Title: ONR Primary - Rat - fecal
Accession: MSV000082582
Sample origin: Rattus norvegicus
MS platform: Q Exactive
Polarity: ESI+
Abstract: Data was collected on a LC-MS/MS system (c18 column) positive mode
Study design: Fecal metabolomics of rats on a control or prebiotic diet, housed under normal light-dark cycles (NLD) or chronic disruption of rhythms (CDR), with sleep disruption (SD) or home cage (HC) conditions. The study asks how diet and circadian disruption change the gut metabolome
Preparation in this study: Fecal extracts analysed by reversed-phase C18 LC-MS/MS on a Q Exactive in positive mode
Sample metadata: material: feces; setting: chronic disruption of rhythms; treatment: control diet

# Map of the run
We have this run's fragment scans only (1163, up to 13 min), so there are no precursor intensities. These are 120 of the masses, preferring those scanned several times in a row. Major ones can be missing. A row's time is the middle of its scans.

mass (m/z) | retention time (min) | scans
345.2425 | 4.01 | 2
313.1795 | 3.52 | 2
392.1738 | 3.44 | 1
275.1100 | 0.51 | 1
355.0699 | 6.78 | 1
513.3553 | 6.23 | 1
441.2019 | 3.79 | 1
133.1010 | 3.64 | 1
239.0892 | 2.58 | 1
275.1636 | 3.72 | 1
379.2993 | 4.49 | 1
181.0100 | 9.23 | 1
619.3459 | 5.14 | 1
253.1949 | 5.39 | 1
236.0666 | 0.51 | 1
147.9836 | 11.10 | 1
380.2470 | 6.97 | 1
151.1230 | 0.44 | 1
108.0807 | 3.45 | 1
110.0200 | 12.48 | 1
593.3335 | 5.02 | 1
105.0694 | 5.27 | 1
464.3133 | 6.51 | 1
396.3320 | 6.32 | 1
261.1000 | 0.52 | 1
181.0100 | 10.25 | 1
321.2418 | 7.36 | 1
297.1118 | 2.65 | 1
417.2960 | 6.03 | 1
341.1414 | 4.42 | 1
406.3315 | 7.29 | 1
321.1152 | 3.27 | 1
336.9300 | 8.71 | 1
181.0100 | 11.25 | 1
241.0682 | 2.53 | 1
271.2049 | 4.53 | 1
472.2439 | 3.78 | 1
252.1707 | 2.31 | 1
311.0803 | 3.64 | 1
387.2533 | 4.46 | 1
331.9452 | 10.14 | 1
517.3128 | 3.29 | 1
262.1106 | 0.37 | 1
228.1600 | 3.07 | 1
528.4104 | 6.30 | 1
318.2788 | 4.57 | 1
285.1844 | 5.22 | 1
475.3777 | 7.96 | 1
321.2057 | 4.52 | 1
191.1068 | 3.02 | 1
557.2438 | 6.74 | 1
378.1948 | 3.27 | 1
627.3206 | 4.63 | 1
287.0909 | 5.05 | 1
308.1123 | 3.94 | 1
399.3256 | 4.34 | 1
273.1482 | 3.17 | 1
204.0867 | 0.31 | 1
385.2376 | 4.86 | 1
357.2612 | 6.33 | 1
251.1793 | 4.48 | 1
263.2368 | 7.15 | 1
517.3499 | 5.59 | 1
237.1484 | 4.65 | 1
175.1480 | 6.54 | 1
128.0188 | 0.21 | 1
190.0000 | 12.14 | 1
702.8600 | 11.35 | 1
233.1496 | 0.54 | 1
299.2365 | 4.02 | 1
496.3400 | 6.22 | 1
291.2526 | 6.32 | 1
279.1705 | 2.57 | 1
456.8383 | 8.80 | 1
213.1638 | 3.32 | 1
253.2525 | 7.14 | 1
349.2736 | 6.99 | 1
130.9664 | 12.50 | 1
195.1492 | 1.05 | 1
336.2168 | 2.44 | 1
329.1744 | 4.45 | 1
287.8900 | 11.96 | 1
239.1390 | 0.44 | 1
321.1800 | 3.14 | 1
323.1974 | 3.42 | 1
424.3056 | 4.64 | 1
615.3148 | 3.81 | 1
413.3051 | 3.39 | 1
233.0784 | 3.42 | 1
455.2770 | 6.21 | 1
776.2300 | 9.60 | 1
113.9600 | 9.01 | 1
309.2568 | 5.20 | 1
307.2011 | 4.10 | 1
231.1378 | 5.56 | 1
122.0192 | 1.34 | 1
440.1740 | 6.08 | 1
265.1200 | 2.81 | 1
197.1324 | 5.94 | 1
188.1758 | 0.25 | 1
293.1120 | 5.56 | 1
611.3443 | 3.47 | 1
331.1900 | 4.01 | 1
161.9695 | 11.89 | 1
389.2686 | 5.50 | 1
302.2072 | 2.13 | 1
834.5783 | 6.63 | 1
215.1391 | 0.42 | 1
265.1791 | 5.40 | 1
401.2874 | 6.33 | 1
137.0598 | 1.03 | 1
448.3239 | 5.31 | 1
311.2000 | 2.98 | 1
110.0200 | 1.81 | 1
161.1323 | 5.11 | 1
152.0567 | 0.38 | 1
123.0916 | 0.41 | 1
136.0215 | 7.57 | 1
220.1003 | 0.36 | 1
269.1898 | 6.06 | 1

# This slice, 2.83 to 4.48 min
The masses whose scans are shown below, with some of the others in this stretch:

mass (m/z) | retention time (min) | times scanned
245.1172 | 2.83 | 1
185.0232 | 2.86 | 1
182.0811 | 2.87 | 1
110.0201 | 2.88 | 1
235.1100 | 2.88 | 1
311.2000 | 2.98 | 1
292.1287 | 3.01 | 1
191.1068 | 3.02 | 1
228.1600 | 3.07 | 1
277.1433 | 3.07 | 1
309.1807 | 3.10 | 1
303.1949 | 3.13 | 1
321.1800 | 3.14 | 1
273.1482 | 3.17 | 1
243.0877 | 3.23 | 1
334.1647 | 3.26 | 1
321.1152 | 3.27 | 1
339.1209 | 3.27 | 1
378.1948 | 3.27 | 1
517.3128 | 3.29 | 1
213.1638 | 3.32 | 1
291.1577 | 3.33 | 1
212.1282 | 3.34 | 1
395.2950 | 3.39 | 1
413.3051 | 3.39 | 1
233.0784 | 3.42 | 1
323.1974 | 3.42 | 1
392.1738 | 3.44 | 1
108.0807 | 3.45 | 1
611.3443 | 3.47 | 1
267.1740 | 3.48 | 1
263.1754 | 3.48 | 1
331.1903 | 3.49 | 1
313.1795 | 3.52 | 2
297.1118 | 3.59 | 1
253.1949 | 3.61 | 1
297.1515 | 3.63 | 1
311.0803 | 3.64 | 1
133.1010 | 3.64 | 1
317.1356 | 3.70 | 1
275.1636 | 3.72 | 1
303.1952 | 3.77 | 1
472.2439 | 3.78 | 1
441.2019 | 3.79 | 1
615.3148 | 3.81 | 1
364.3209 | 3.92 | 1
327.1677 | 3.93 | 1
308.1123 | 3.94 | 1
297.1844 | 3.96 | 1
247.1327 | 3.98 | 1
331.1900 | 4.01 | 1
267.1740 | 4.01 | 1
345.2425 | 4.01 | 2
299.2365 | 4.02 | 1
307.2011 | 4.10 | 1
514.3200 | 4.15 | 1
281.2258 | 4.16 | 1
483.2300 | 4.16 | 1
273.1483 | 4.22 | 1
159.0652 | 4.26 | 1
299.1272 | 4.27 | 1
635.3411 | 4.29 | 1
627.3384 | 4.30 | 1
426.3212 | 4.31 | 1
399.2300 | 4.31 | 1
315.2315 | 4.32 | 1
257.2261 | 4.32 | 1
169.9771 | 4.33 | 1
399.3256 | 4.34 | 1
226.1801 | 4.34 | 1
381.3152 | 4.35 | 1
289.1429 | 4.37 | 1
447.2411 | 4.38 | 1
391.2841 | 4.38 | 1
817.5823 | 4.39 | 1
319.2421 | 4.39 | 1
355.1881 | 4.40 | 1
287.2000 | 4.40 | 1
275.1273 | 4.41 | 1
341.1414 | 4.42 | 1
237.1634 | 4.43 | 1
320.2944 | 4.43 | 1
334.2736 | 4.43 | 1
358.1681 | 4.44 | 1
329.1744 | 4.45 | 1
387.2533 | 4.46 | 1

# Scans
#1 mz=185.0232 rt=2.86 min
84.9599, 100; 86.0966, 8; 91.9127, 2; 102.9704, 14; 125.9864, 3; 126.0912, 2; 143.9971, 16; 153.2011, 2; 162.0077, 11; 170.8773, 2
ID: Reads as calcium adduct ion (CaC5H9N2O3+).

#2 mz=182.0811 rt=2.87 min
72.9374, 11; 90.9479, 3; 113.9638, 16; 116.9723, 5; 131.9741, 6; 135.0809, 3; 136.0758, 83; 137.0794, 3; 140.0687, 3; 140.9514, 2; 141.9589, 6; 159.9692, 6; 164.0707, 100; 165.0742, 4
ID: Likely formula C9H11NO3 ([M+H]+, ion C9H12NO3+).
Peaks:
  m/z 164.0707 C9H10NO2+ (loss of H2O)
  m/z 136.0758 C8H10NO+ (loss of CH2O2)

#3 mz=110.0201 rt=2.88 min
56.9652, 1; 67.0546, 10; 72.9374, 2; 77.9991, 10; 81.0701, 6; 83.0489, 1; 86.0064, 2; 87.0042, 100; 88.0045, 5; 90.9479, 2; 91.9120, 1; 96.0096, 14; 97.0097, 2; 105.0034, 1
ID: Reads as inorganic or metal-containing ion. A better scan would help confirm this.

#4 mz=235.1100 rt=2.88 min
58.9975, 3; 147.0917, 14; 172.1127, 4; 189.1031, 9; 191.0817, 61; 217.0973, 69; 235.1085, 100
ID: Likely formula C12H14N2O3 ([M+H]+, ion C12H15N2O3+).
Peaks:
  m/z 235.1085 precursor
  m/z 217.0973 C12H13N2O2+ (loss of H2O)
  m/z 191.0817 C10H11N2O2+ (loss of C2H4O)
  m/z 189.1031 C11H13N2O+ (loss of CH2O2)
  m/z 147.0917 C9H11N2+ (loss of C3H4O3)

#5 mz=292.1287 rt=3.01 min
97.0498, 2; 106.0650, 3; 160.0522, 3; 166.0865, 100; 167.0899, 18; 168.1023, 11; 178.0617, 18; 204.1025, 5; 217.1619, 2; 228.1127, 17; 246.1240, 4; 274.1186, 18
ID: Likely formula C14H17N3O4 ([M+H]+, ion C14H18N3O4+).
Peaks:
  m/z 274.1186 C14H16N3O3+ (loss of H2O)
  m/z 246.1240 C13H16N3O2+ (loss of CH2O2)
  m/z 228.1127 C13H14N3O+ (loss of CH2O2 + H2O)
  m/z 204.1025 C12H14NO2+ (loss of C2H4N2O2)
  m/z 178.0617 C8H8N3O2+
  m/z 168.1023 C9H14NO2+
  m/z 166.0865 C9H12NO2+

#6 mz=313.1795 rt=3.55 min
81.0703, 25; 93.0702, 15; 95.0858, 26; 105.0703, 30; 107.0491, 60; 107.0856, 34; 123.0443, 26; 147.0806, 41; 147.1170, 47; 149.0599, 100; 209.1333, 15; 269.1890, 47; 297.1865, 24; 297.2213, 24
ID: Composition C20H25O3+; not identified further.
Peaks:
  m/z 269.1890 C19H25O+ (loss of CO2)
  m/z 209.1333 C16H17+
  m/z 149.0599 C9H9O2+
  m/z 147.1170 C11H15+
  m/z 147.0806 C10H11O+
  m/z 123.0443 C7H7O2+
  m/z 107.0856 C8H11+
  m/z 107.0491 C7H7O+
  m/z 105.0703 C8H9+
  m/z 95.0858 C7H11+
  m/z 93.0702 C7H9+
  m/z 81.0703 C6H9+

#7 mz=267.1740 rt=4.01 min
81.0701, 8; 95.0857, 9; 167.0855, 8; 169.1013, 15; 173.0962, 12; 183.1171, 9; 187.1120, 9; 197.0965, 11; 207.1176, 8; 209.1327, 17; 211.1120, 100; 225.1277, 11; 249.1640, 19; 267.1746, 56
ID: Composition C19H23O+; not identified further.
Peaks:
  m/z 267.1746 precursor
  m/z 249.1640 C19H21+ (loss of H2O)
  m/z 225.1277 C16H17O+ (loss of C3H6)
  m/z 211.1120 C15H15O+ (loss of C4H8)
  m/z 209.1327 C16H17+ (loss of C3H6O)
  m/z 207.1176 C16H15+ (loss of C3H8O)
  m/z 197.0965 C14H13O+ (loss of C5H10)
  m/z 187.1120 C13H15O+ (loss of C6H8)
  m/z 183.1171 C14H15+ (loss of C5H8O)
  m/z 173.0962 C12H13O+ (loss of C7H10)
  m/z 169.1013 C13H13+ (loss of C6H10O)
  m/z 167.0855 C13H11+
  m/z 95.0857 C7H11+
  m/z 81.0701 C6H9+

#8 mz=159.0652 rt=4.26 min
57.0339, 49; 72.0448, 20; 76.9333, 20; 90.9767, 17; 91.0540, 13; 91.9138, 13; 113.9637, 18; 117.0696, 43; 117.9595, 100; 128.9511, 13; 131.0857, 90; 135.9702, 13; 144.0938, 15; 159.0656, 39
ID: Best ion formula, uncertain: C7H11O4+. A better scan would help confirm this.

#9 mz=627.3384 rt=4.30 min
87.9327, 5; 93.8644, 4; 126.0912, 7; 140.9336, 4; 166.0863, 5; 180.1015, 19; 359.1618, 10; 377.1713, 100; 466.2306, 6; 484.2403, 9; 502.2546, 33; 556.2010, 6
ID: Best ion formula, uncertain: C33H47N4O8+.
Peaks:
  m/z 502.2546 C26H36N3O7+
  m/z 377.1713 C19H25N2O6+
  m/z 359.1618 C19H23N2O5+
  m/z 180.1015 C10H14NO2+
  m/z 166.0863 C9H12NO2+
  m/z 126.0912 C7H12NO+

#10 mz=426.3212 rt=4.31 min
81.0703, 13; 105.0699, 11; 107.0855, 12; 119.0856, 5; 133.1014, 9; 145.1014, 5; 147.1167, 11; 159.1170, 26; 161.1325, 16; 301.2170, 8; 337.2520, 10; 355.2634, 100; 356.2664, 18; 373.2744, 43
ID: [M+NH4]+ of C24H40O5, probably Muricholic acid, CC(CCC(=O)O)C1CCC2C3C(O)C(O)C4CC(O)CCC4(C)C3CCC12C. Class: Steroids and steroid derivatives.
Candidates for C24H40O5 [M+NH4]+, with the chance of each:
  Muricholic acid, CC(CCC(=O)O)C1CCC2C3C(O)C(O)C4CC(O)CCC4(C)C3CCC12C (0.72)
  CC(CCC(=O)O)C1CCC2C3C(O)CC4CC(O)CCC4(C)C3C(O)CC12C (0.05)
  other (0.23)
Peaks:
  m/z 373.2744 C24H37O3+ (loss of 2 H2O + NH3)
  m/z 355.2634 C24H35O2+
  m/z 337.2520 C24H33O+
  m/z 161.1325 C12H17+
  m/z 159.1170 C12H15+
  m/z 147.1167 C11H15+
  m/z 145.1014 C11H13+
  m/z 133.1014 C10H13+
  m/z 119.0856 C9H11+
  m/z 107.0855 C8H11+
  m/z 105.0699 C8H9+
  m/z 81.0703 C6H9+

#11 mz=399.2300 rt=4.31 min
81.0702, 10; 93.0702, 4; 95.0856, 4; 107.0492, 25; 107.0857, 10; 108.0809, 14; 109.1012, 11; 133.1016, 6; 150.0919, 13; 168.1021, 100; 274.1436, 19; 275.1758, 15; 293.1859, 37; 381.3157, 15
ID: Likely formula C23H30N2O4 ([M+H]+, ion C23H31N2O4+).
Peaks:
  m/z 293.1859 C16H25N2O3+
  m/z 275.1758 C16H23N2O2+
  m/z 274.1436 C16H20NO3+
  m/z 168.1021 C9H14NO2+
  m/z 150.0919 C9H12NO+
  m/z 133.1016 C10H13+
  m/z 109.1012 C8H13+
  m/z 108.0809 C7H10N+
  m/z 107.0857 C8H11+
  m/z 107.0492 C7H7O+
  m/z 95.0856 C7H11+
  m/z 93.0702 C7H9+
  m/z 81.0702 C6H9+

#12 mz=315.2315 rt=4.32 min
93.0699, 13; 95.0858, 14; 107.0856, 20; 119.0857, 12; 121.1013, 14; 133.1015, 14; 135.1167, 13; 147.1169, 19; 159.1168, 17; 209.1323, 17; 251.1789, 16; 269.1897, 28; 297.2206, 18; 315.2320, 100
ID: Composition C21H31O2+; not identified further. Class: Steroids and steroid derivatives.
Peaks:
  m/z 315.2320 precursor
  m/z 297.2206 C21H29O+ (loss of H2O)
  m/z 269.1897 C19H25O+ (loss of C2H6O)
  m/z 251.1789 C19H23+
  m/z 159.1168 C12H15+
  m/z 147.1169 C11H15+
  m/z 135.1167 C10H15+
  m/z 133.1015 C10H13+
  m/z 121.1013 C9H13+
  m/z 119.0857 C9H11+
  m/z 107.0856 C8H11+
  m/z 95.0858 C7H11+
  m/z 93.0699 C7H9+

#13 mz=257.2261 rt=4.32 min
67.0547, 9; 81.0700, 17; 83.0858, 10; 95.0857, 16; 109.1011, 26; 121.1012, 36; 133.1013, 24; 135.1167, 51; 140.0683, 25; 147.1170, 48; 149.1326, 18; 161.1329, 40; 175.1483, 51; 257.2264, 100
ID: Composition C19H29+; not identified further.
Candidates, with the chance of each:
  Androstane-3,17-diol, CC12CCC3C(CCC4CC(O)CCC43C)C1CCC2O as [M+H-2H2O]+ (0.08)
  CC12CCCC1C1CC=C3CC(O)CCC3(C)C1CC2 as [M+H-H2O]+ (0.08)
  CC12CCCC=C1CCC1C2CCC2(C)C(O)CCC12 as [M+H-H2O]+ (0.08)
  other (0.76)
Peaks:
  m/z 257.2264 precursor
  m/z 175.1483 C13H19+ (loss of C6H10)
  m/z 161.1329 C12H17+ (loss of C7H12)
  m/z 149.1326 C11H17+
  m/z 147.1170 C11H15+
  m/z 135.1167 C10H15+
  m/z 133.1013 C10H13+
  m/z 121.1012 C9H13+
  m/z 109.1011 C8H13+
  m/z 95.0857 C7H11+
  m/z 83.0858 C6H11+
  m/z 81.0700 C6H9+
  m/z 67.0547 C5H7+

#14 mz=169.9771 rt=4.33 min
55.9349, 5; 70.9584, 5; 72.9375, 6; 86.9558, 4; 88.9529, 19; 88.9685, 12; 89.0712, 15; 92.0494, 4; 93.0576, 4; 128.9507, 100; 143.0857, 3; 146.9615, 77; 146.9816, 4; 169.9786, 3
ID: Reads as inorganic or metal-containing ion.

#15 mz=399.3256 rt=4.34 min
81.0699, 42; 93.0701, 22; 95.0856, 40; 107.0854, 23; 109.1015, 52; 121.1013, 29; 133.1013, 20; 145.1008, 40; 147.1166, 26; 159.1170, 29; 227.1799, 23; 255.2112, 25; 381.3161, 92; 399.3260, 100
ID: Composition C27H43O2+; not identified further. Class: Steroids and steroid derivatives.
Peaks:
  m/z 399.3260 precursor
  m/z 381.3161 C27H41O+ (loss of H2O)
  m/z 255.2112 C19H27+
  m/z 227.1799 C17H23+
  m/z 159.1170 C12H15+
  m/z 147.1166 C11H15+
  m/z 145.1008 C11H13+
  m/z 133.1013 C10H13+
  m/z 121.1013 C9H13+
  m/z 109.1015 C8H13+
  m/z 107.0854 C8H11+
  m/z 95.0856 C7H11+
  m/z 93.0701 C7H9+
  m/z 81.0699 C6H9+

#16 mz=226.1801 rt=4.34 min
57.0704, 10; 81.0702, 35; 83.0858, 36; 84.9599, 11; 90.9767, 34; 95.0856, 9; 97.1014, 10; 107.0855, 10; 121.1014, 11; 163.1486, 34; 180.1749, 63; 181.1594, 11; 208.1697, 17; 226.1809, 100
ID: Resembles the [M+H-H2O]+ spectrum of FA 13:1;O2 (m/z 227.1642); the precursor differs by +HN -O. 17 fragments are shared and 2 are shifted. Ion formula C13H24NO2+. The formula is firmer than the structure.
Peaks:
  m/z 226.1809 precursor
  m/z 181.1594 C12H21O+ (loss of CH3NO)
  m/z 180.1749 C12H22N+ (loss of CH2O2)
  m/z 163.1486 C12H19+ (loss of CH5NO2)
  m/z 121.1014 C9H13+
  m/z 107.0855 C8H11+
  m/z 97.1014 C7H13+
  m/z 95.0856 C7H11+
  m/z 83.0858 C6H11+
  m/z 81.0702 C6H9+
  m/z 57.0704 C4H9+

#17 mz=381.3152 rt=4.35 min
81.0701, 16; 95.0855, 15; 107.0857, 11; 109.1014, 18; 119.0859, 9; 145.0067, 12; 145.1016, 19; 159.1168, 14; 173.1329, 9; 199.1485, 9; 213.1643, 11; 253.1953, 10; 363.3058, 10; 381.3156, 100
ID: Composition C27H41O+; not identified further. Class: Steroids and steroid derivatives.
Peaks:
  m/z 381.3156 precursor
  m/z 363.3058 C27H39+ (loss of H2O)
  m/z 253.1953 C19H25+
  m/z 213.1643 C16H21+
  m/z 199.1485 C15H19+
  m/z 173.1329 C13H17+
  m/z 159.1168 C12H15+
  m/z 145.1016 C11H13+
  m/z 119.0859 C9H11+
  m/z 109.1014 C8H13+
  m/z 107.0857 C8H11+
  m/z 95.0855 C7H11+
  m/z 81.0701 C6H9+

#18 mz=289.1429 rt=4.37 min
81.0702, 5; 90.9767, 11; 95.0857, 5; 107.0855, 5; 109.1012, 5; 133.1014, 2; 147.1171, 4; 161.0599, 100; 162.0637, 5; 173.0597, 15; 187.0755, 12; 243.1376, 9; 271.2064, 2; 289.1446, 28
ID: Tentatively CC1(C(=O)O)CCCC2(C)c3ccc(O)cc3C(=O)CC12 (C17H20O4, [M+H]+). Class: Prenol lipids.
Candidates for C17H20O4 [M+H]+, with the chance of each:
  CC1(C(=O)O)CCCC2(C)c3ccc(O)cc3C(=O)CC12 (0.64)
  CC1(C(=O)O)CCCC2(C)c3cc(O)ccc3C(=O)CC12 (in silico) (0.03)
  other (0.33)
Peaks:
  m/z 289.1446 precursor
  m/z 243.1376 C16H19O2+ (loss of CH2O2)
  m/z 187.0755 C12H11O2+
  m/z 173.0597 C11H9O2+
  m/z 161.0599 C10H9O2+
  m/z 147.1171 C11H15+
  m/z 109.1012 C8H13+
  m/z 107.0855 C8H11+
  m/z 95.0857 C7H11+
  m/z 81.0702 C6H9+

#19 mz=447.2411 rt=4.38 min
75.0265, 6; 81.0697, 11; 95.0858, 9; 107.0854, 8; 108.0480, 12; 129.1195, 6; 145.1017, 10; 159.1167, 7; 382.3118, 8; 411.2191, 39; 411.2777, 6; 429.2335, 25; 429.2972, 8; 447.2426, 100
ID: By mass alone: 159.1167 C12H15+, 145.1017 C11H13+, 107.0854 C8H11+, 95.0858 C7H11+, 81.0697 C6H9+.

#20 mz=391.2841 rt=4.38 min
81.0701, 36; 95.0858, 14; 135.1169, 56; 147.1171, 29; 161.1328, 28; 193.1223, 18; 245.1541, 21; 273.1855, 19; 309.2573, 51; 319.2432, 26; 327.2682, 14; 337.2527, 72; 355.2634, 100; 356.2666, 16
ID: Elutes with scan 10, and the two masses fit one molecule, C24H40O5, as [M+NH4]+ there and [M+H-H2O]+ here. So this ion is probably C24H39O4+.
Peaks:
  m/z 355.2634 C24H35O2+ (loss of 2 H2O)
  m/z 337.2527 C24H33O+ (loss of 3 H2O)
  m/z 327.2682 C23H35O+ (loss of CH2O2 + H2O)
  m/z 319.2432 C24H31+
  m/z 309.2573 C23H33+
  m/z 273.1855 C18H25O2+
  m/z 245.1541 C16H21O2+
  m/z 193.1223 C12H17O2+
  m/z 161.1328 C12H17+
  m/z 147.1171 C11H15+
  m/z 135.1169 C10H15+
  m/z 95.0858 C7H11+
  m/z 81.0701 C6H9+

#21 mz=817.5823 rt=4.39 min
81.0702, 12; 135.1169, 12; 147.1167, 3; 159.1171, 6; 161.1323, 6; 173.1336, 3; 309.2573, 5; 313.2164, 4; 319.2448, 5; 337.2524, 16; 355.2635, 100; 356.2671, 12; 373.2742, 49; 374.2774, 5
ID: Elutes with scan 10, and the two masses fit one molecule, C24H40O5, as [M+NH4]+ there and [2M+H]+ here. So this ion is probably C48H81O10+.
Peaks:
  m/z 373.2742 C24H37O3+
  m/z 355.2635 C24H35O2+
  m/z 337.2524 C24H33O+
  m/z 309.2573 C23H33+
  m/z 161.1323 C12H17+
  m/z 159.1171 C12H15+
  m/z 135.1169 C10H15+
  m/z 81.0702 C6H9+

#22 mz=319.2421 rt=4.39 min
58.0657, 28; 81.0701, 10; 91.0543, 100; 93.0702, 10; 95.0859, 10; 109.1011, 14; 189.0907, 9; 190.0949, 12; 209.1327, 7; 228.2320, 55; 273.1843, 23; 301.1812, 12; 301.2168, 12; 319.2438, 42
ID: Best ion formula, uncertain: C24H31+. Another ion of the same compound would help confirm this.
Peaks:
  m/z 319.2438 precursor
  m/z 209.1327 C16H17+
  m/z 109.1011 C8H13+
  m/z 95.0859 C7H11+
  m/z 93.0702 C7H9+
  m/z 91.0543 C7H7+
  m/z 81.0701 C6H9+

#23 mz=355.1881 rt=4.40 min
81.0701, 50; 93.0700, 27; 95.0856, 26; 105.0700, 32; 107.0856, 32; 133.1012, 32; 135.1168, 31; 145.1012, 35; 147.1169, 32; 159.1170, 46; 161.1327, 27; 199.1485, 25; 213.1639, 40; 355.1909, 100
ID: Likely formula C20H28O4 ([M+Na]+, ion C20H28NaO4+).
Peaks:
  m/z 355.1909 precursor
  m/z 213.1639 C16H21+
  m/z 199.1485 C15H19+
  m/z 161.1327 C12H17+
  m/z 159.1170 C12H15+
  m/z 147.1169 C11H15+
  m/z 145.1012 C11H13+
  m/z 135.1168 C10H15+
  m/z 133.1012 C10H13+
  m/z 107.0856 C8H11+
  m/z 105.0700 C8H9+
  m/z 95.0856 C7H11+
  m/z 93.0700 C7H9+
  m/z 81.0701 C6H9+

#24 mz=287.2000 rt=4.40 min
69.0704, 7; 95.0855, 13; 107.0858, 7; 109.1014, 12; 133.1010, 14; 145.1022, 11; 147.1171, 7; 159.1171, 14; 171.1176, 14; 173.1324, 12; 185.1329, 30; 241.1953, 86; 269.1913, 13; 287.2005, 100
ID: Composition C19H27O2+; not identified further.
Peaks:
  m/z 287.2005 precursor
  m/z 269.1913 C19H25O+ (loss of H2O)
  m/z 241.1953 C18H25+ (loss of CH2O2)
  m/z 185.1329 C14H17+
  m/z 173.1324 C13H17+
  m/z 171.1176 C13H15+
  m/z 159.1171 C12H15+
  m/z 147.1171 C11H15+
  m/z 145.1022 C11H13+
  m/z 133.1010 C10H13+
  m/z 109.1014 C8H13+
  m/z 107.0858 C8H11+
  m/z 95.0855 C7H11+
  m/z 69.0704 C5H9+

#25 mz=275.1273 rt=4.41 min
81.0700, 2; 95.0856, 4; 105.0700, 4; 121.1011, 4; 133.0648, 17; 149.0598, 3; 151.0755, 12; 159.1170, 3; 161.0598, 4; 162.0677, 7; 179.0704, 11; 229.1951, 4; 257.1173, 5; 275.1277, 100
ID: Composition C16H19O4+; not identified further.
Peaks:
  m/z 275.1277 precursor
  m/z 257.1173 C16H17O3+ (loss of H2O)
  m/z 179.0704 C10H11O3+ (loss of C6H8O)
  m/z 162.0677 C10H10O2+•
  m/z 161.0598 C10H9O2+
  m/z 159.1170 C12H15+
  m/z 151.0755 C9H11O2+
  m/z 149.0598 C9H9O2+
  m/z 133.0648 C9H9O+
  m/z 121.1011 C9H13+
  m/z 105.0700 C8H9+
  m/z 95.0856 C7H11+
  m/z 81.0700 C6H9+

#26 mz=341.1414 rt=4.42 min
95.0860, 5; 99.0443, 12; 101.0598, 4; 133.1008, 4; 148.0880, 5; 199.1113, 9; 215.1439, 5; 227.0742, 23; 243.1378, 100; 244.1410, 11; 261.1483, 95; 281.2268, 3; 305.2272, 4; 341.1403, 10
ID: Composition C17H25O5S+; not identified further. Another ion of the same compound would help confirm this.
Peaks:
  m/z 341.1403 precursor
  m/z 261.1483 C16H21O3+ (loss of CH4O2S)
  m/z 243.1378 C16H19O2+
  m/z 227.0742 C11H15O3S+
  m/z 215.1439 C15H19O+
  m/z 199.1113 C14H15O+
  m/z 133.1008 C10H13+
  m/z 99.0443 C5H7O2+
  m/z 95.0860 C7H11+

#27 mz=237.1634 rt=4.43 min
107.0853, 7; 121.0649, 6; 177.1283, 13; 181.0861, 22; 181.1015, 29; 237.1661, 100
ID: Precursor loses C4H8 to 181.1015. By mass alone: 107.0853 C8H11+.

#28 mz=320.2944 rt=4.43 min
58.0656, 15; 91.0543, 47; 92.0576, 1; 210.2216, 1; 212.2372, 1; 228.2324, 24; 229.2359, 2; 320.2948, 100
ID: Likely formula C21H38NO ([M]+, ion C21H38NO+). Class: Benzene and substituted derivatives.
Candidates for C21H38NO [M]+, with the chance of each:
  benzyl-(12-hydroxydodecyl)-dimethylazanium, C[N+](C)(CCCCCCCCCCCCO)Cc1ccccc1 (0.48)
  benzyl-(2-hydroxydodecyl)-dimethylazanium, CCCCCCCCCCC(O)C[N+](C)(C)Cc1ccccc1 (0.12)
  benzyl-(11-hydroxydodecyl)-dimethylazanium, CC(O)CCCCCCCCCC[N+](C)(C)Cc1ccccc1 (0.10)
  other (0.30)
Peaks:
  m/z 320.2948 precursor
  m/z 228.2324 C14H30NO+ (loss of C7H8)
  m/z 91.0543 C7H7+
  m/z 58.0656 C3H8N+

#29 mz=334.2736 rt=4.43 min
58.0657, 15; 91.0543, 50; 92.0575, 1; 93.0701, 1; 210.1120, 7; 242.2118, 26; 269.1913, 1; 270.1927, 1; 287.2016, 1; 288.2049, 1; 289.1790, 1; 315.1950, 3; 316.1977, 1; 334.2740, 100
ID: Likely formula C21H36NO2 ([M]+, ion C21H36NO2+). Class: Benzene and substituted derivatives.
Candidates for C21H36NO2 [M]+, with the chance of each:
  C[N+](C)(CCCCCCCCCCCC(=O)O)Cc1ccccc1 (in silico) (0.20)
  other (0.80)
Peaks:
  m/z 334.2740 precursor
  m/z 242.2118 C14H28NO2+ (loss of C7H8)
  m/z 91.0543 C7H7+
  m/z 58.0657 C3H8N+

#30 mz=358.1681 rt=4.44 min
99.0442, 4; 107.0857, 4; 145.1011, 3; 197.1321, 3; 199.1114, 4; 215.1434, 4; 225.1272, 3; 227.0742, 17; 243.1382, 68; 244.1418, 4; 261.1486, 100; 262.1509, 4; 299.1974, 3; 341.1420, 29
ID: Composition C17H28NO5S+; not identified further.
Peaks:
  m/z 341.1420 C17H25O5S+ (loss of NH3)
  m/z 261.1486 C16H21O3+
  m/z 243.1382 C16H19O2+
  m/z 227.0742 C11H15O3S+
  m/z 199.1114 C14H15O+
  m/z 107.0857 C8H11+
  m/z 99.0442 C5H7O2+

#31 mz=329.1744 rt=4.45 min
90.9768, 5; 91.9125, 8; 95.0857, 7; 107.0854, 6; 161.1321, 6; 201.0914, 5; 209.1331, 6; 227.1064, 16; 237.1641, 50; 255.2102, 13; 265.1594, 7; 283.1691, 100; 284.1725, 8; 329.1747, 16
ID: Composition C20H25O4+; not identified further.
Peaks:
  m/z 329.1747 precursor
  m/z 283.1691 C19H23O2+ (loss of CH2O2)
  m/z 265.1594 C19H21O+ (loss of CH2O2 + H2O)
  m/z 237.1641 C18H21+ (loss of C2H4O4)
  m/z 227.1064 C15H15O2+
  m/z 209.1331 C16H17+
  m/z 201.0914 C13H13O2+
  m/z 161.1321 C12H17+
  m/z 107.0854 C8H11+
  m/z 95.0857 C7H11+

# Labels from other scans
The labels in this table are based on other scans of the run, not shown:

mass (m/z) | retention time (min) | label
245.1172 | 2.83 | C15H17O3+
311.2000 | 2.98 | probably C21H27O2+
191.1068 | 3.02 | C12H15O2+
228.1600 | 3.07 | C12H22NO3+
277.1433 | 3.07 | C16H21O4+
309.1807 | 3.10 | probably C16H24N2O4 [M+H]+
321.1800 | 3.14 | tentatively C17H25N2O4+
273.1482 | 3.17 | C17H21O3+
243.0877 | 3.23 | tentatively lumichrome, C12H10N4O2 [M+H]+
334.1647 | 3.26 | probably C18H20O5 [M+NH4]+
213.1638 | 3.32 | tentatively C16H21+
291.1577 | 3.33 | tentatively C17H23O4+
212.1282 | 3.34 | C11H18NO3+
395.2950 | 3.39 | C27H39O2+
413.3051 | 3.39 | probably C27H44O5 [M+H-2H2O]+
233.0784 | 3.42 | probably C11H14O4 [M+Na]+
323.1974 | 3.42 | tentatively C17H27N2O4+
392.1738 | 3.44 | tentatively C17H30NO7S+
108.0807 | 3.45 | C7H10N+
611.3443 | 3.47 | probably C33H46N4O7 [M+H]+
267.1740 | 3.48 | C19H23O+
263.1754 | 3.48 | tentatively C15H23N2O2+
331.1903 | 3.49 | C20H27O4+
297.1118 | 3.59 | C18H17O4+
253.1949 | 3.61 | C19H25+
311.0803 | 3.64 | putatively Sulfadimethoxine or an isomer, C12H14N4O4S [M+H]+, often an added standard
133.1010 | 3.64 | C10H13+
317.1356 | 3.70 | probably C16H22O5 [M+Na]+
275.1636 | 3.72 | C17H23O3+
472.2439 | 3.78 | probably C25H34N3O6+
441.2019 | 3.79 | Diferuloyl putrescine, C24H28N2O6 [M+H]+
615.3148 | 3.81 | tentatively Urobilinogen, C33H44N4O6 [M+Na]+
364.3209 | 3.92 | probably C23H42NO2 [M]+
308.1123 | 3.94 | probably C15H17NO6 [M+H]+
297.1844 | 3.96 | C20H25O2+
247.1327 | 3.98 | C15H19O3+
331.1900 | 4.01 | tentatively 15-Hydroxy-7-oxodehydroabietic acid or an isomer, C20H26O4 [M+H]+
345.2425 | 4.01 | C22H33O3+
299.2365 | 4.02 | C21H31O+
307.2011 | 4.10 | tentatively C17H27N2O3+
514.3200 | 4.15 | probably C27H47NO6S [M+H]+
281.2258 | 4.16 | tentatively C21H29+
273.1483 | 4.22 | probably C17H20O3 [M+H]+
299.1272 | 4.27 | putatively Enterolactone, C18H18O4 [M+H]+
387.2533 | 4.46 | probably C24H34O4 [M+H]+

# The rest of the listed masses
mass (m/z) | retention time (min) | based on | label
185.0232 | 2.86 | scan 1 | probably a calcium adduct ion
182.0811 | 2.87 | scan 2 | probably C9H11NO3 [M+H]+
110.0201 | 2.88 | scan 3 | probably an inorganic or metal-containing ion
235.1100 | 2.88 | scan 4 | probably C12H14N2O3 [M+H]+
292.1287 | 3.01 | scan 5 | probably C14H17N3O4 [M+H]+
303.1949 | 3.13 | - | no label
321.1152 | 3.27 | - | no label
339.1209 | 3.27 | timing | probably [M+Na]+ of the molecule that gives 334.1647 (C18H20O5)
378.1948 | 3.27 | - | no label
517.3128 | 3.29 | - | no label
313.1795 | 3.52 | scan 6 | C20H25O3+
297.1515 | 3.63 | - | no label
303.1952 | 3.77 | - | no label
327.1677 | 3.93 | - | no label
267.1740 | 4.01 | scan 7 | C19H23O+
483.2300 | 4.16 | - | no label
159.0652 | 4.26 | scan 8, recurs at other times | tentatively C7H11O4+ (perhaps background, or a peak's tail)
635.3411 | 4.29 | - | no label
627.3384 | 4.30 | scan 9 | tentatively C33H47N4O8+
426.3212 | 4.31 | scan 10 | likely Muricholic acid, C24H40O5 [M+NH4]+
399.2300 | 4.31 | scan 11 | probably C23H30N2O4 [M+H]+
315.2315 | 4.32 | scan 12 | C21H31O2+
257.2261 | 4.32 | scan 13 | C19H29+
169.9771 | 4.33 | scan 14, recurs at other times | probably an inorganic or metal-containing ion (perhaps background, or a peak's tail)
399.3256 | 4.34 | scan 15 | C27H43O2+
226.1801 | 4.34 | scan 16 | C13H24NO2+
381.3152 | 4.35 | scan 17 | C27H41O+
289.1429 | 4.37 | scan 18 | tentatively CC1(C(=O)O)CCCC2(C)c3ccc(O)cc3C(=O)CC12, C17H20O4 [M+H]+
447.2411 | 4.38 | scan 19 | no label
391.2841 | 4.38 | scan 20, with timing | probably [M+H-H2O]+ of the molecule that gives 426.3212 (likely Muricholic acid)
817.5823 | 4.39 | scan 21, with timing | probably [2M+H]+ of the molecule that gives 426.3212 (likely Muricholic acid)
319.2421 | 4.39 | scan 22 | tentatively C24H31+
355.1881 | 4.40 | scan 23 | probably C20H28O4 [M+Na]+
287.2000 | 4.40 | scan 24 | C19H27O2+
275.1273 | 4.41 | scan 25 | C16H19O4+
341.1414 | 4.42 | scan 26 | probably C17H25O5S+
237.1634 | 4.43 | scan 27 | no label
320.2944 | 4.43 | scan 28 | probably C21H38NO [M]+
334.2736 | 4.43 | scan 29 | probably C21H36NO2 [M]+
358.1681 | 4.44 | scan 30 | C17H28NO5S+
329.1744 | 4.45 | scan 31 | C20H25O4+

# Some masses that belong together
- At 3.26 min, 2 masses probably come from one molecule, C18H20O5: 334.1647 [M+NH4]+ and 339.1209 [M+Na]+.
- At 4.31 min, 3 masses probably come from one molecule, likely Muricholic acid (C24H40O5): 426.3212 [M+NH4]+, 391.2841 [M+H-H2O]+ and 817.5823 [2M+H]+.